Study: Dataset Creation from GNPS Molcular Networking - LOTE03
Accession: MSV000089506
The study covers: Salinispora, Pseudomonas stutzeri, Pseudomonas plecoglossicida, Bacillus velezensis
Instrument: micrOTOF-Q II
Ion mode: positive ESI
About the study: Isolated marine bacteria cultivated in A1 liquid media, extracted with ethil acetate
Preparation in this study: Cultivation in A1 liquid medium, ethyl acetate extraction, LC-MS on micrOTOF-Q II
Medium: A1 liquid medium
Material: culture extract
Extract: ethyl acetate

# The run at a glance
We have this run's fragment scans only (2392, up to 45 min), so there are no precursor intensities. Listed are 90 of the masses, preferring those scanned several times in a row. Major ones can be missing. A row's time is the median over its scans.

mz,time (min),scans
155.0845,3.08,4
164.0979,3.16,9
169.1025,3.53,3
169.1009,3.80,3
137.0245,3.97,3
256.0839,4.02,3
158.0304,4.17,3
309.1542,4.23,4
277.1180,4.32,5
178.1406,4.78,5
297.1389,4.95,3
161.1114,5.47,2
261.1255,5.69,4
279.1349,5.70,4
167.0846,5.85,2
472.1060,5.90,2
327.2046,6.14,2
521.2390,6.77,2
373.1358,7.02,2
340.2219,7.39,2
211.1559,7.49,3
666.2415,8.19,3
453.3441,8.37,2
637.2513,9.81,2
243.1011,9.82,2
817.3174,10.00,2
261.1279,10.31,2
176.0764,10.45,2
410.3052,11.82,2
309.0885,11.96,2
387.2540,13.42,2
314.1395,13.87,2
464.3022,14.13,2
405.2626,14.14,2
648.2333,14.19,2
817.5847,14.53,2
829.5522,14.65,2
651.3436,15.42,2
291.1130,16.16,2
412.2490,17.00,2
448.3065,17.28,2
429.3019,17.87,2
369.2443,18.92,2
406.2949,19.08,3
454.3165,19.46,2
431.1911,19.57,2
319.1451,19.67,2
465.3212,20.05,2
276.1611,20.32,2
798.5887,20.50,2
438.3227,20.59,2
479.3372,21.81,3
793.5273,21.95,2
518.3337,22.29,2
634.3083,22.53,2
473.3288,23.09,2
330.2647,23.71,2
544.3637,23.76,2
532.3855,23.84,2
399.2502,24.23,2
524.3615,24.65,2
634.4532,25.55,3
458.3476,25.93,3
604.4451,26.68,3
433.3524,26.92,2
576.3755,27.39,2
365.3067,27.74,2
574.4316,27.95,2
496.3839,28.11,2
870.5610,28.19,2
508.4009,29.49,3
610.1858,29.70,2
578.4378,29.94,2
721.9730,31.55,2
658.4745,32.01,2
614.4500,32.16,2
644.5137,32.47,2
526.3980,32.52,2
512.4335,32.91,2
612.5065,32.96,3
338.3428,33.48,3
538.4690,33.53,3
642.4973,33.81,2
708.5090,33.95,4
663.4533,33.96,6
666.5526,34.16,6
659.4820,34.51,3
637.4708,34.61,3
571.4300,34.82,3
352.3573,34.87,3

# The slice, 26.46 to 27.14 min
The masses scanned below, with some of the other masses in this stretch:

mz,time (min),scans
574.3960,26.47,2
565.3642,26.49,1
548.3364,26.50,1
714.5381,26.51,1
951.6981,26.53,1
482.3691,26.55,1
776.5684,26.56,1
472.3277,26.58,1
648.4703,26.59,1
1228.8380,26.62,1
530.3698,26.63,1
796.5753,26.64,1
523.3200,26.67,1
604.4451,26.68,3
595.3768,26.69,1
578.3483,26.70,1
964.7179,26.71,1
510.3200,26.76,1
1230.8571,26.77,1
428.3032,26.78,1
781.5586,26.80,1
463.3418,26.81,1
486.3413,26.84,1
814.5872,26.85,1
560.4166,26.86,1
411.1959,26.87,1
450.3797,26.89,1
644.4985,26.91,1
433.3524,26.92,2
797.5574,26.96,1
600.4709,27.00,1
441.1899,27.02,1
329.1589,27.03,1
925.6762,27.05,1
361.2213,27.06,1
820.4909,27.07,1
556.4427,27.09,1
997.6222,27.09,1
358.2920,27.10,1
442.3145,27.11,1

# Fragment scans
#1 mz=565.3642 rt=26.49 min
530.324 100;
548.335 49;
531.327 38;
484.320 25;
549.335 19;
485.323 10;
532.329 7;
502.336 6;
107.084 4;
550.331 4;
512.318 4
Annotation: Losses from the precursor: NH3 to 548.335, H2O + NH3 to 530.324. Formula candidates: C29H49N4O7+, score 0.09.

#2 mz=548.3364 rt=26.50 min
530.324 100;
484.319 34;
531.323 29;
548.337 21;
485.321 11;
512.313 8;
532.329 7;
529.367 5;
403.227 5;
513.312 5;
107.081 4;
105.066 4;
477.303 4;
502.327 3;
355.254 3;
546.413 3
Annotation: Losses from the precursor: H2O to 530.324, CH2O2 + H2O to 484.319.

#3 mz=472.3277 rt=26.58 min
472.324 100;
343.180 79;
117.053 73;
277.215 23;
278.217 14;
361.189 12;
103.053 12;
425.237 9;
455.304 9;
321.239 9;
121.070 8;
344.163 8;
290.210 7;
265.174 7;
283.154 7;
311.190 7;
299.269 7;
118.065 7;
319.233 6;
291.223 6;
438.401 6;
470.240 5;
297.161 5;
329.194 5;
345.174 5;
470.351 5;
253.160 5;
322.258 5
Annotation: Low-mass fragments fit 118.065 C8H8N+.

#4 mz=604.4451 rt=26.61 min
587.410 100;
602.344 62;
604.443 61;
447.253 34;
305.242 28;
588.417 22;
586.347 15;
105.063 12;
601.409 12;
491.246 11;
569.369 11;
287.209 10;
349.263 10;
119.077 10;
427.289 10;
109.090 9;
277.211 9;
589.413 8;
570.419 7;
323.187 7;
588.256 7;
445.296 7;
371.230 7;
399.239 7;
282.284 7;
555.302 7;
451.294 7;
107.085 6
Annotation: Best ion formula, uncertain: C32H62NO9+. This scan alone may not settle the call.

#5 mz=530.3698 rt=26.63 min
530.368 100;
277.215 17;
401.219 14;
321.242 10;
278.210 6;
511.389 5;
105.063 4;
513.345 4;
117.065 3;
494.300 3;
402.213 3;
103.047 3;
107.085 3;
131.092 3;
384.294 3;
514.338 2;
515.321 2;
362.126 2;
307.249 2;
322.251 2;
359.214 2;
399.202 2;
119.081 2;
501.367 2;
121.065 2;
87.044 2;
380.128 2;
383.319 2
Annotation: Losses from the precursor: NH3 to 513.345. Low-mass fragments fit 119.081 C4H11N2O2+, 107.085 C8H11+, 87.044 C4H7O2+. Formula candidates: C29H48N5O4+, score 0.08.

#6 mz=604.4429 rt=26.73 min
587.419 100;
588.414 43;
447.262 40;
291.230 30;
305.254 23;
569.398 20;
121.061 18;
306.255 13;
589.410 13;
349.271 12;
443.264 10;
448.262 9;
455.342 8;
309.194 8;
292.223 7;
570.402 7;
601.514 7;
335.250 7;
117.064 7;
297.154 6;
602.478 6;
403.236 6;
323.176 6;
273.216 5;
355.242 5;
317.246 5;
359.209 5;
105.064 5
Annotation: Composition C32H62NO9+; not identified further.
Peak formulas, by exact mass:
297.154 C12H25O8+
306.255 C20H34O2+•
317.246 C21H33O2+
359.209 C18H31O7+
403.236 C20H35O8+
447.262 C22H39O9+
587.419 C32H59O9+
588.414 C31H58NO9+

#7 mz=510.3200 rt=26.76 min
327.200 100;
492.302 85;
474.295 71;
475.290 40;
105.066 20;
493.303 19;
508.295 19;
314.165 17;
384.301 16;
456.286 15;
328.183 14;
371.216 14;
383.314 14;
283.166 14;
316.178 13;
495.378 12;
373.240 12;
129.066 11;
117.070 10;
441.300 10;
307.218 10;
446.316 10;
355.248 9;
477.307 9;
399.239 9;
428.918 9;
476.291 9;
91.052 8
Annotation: Losses from the precursor: 3 H2O to 456.286. Low-mass fragments fit 129.066 C5H9N2O2+, 117.070 C9H9+.

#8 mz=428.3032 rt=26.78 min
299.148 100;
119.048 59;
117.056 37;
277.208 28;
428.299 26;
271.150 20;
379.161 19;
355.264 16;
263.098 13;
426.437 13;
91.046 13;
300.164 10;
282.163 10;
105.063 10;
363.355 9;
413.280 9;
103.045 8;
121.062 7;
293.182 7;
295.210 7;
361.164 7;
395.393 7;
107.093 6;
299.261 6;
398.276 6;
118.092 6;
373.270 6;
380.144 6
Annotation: Formula candidates: C23H42NO6+, score 0.12.

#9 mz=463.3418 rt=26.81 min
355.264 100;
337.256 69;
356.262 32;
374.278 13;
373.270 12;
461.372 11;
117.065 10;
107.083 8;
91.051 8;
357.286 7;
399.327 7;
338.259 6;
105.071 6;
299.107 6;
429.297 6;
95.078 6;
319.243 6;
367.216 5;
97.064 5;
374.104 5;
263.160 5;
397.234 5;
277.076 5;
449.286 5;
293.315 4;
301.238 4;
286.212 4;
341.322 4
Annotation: Low-mass fragments fit 117.065 C4H9N2O2+, 105.071 C8H9+.

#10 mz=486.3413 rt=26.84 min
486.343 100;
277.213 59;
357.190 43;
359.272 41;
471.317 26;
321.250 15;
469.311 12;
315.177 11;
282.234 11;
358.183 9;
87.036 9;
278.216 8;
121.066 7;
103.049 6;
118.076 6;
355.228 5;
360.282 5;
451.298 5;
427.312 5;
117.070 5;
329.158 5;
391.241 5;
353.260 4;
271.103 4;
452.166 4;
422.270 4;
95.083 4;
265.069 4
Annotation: Low-mass fragments fit 121.066 C8H9O+, 117.070 C9H9+.

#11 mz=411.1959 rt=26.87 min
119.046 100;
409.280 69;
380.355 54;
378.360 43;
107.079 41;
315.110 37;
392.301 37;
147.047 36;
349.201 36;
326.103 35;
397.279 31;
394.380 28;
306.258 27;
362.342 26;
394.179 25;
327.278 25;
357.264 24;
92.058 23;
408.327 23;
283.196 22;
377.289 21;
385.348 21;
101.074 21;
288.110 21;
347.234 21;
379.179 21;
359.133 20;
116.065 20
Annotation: Best ion formula, uncertain: C20H31N2O5S+.

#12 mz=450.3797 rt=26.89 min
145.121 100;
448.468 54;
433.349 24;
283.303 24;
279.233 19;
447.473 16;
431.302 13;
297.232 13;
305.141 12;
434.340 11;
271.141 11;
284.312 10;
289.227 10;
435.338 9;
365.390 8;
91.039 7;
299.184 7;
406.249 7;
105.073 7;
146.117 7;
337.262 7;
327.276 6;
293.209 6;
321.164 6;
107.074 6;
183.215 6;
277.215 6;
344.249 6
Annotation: Best ion formula, uncertain: C24H52NO6+.

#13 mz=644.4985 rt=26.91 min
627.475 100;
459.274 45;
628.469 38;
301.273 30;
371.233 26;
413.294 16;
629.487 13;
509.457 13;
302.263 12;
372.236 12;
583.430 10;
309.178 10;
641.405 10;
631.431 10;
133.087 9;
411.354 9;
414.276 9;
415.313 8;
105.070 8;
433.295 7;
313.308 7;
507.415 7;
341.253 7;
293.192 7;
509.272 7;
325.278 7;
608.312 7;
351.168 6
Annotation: Level 4: C36H67N3O5 | [M+Na]+.
Peak formulas, by exact mass:
105.070 C8H9+
293.192 C21H25O+
301.273 C18H37O3+
309.178 C14H26N2NaO4+
371.233 C20H32N2NaO3+
411.354 C22H48N2NaO3+
414.276 C22H37N3NaO3+
415.313 C20H44N2NaO5+
583.430 C35H60NaO5+
627.475 C36H64N2NaO5+
628.469 C35H63N3NaO5+

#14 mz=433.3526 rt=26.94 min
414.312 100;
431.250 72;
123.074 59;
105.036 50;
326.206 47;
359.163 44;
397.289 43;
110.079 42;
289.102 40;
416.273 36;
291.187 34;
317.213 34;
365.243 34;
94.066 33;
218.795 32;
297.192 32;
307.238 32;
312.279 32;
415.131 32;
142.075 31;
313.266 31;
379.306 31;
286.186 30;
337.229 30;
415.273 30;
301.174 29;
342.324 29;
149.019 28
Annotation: Low-mass fragments fit 94.066 C6H8N+.

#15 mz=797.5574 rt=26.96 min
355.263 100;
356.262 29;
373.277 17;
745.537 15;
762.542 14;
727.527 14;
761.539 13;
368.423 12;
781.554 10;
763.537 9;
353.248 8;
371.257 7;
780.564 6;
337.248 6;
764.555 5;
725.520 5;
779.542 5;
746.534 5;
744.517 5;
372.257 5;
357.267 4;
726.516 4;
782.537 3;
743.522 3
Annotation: Best ion formula, uncertain: C48H77O9+.
Peak formulas, by exact mass:
353.248 C24H33O2+
355.263 C24H35O2+
371.257 C24H35O3+
373.277 C24H37O3+
761.539 C48H73O7+
762.542 C48H74O7+•
779.542 C48H75O8+

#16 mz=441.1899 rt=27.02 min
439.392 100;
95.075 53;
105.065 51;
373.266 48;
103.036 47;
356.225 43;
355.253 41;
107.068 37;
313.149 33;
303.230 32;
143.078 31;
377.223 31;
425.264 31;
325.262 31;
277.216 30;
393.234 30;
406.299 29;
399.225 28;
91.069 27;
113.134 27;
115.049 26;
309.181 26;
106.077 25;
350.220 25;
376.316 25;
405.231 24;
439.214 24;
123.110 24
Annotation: Low-mass fragments fit 115.049 C4H7N2O2+, 113.134 C8H17+, 105.065 C3H9N2O2+.

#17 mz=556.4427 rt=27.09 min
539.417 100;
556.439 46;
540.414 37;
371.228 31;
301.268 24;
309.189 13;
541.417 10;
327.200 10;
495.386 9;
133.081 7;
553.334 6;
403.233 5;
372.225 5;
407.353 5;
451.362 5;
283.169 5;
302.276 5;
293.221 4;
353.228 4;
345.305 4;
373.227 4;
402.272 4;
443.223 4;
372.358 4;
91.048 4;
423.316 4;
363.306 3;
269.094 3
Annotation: Composition C28H62NO9+; not identified further. Likely class: Organooxygen compounds.
Peak formulas, by exact mass:
327.200 C14H31O8+
371.228 C16H35O9+
372.225 C15H34NO9+
407.353 C26H47O3+
451.362 C24H51O7+
539.417 C28H59O9+
540.414 C27H58NO9+
556.439 precursor

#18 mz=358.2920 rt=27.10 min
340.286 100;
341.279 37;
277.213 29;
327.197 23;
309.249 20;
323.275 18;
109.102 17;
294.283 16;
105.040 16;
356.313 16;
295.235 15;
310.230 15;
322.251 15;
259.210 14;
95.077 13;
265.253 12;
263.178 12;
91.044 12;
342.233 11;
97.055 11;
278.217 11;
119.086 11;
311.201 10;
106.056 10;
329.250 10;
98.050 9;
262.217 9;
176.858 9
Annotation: Low-mass fragments fit 119.086 C9H11+, 109.102 C8H13+.

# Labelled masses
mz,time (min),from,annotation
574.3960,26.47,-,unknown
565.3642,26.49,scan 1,unknown
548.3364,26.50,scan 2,unknown
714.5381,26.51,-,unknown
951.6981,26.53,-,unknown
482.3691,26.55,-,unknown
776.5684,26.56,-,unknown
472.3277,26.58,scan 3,unknown
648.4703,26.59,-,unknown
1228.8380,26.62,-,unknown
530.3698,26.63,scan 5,unknown
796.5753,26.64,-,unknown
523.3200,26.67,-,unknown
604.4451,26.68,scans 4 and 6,tentatively C32H62NO9+
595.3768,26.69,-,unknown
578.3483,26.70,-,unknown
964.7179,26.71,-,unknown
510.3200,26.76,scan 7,unknown
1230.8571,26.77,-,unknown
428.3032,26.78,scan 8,unknown
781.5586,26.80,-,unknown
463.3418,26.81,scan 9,unknown
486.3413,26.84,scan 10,unknown
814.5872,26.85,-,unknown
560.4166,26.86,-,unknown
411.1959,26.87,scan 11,tentatively C20H31N2O5S+
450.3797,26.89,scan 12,tentatively C24H52NO6+
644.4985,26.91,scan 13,probably C36H67N3O5 [M+Na]+
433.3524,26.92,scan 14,unknown
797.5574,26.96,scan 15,tentatively C48H77O9+
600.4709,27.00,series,"probably an ethoxylated polymer, one of a series 44.026 Da apart in neutral mass"
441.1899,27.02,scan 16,unknown
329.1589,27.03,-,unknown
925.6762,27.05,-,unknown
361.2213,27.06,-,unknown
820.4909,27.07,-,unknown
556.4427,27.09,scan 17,"C28H62NO9+, in a PEG-type series, so probably a contaminant"
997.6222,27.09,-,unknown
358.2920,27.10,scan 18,unknown
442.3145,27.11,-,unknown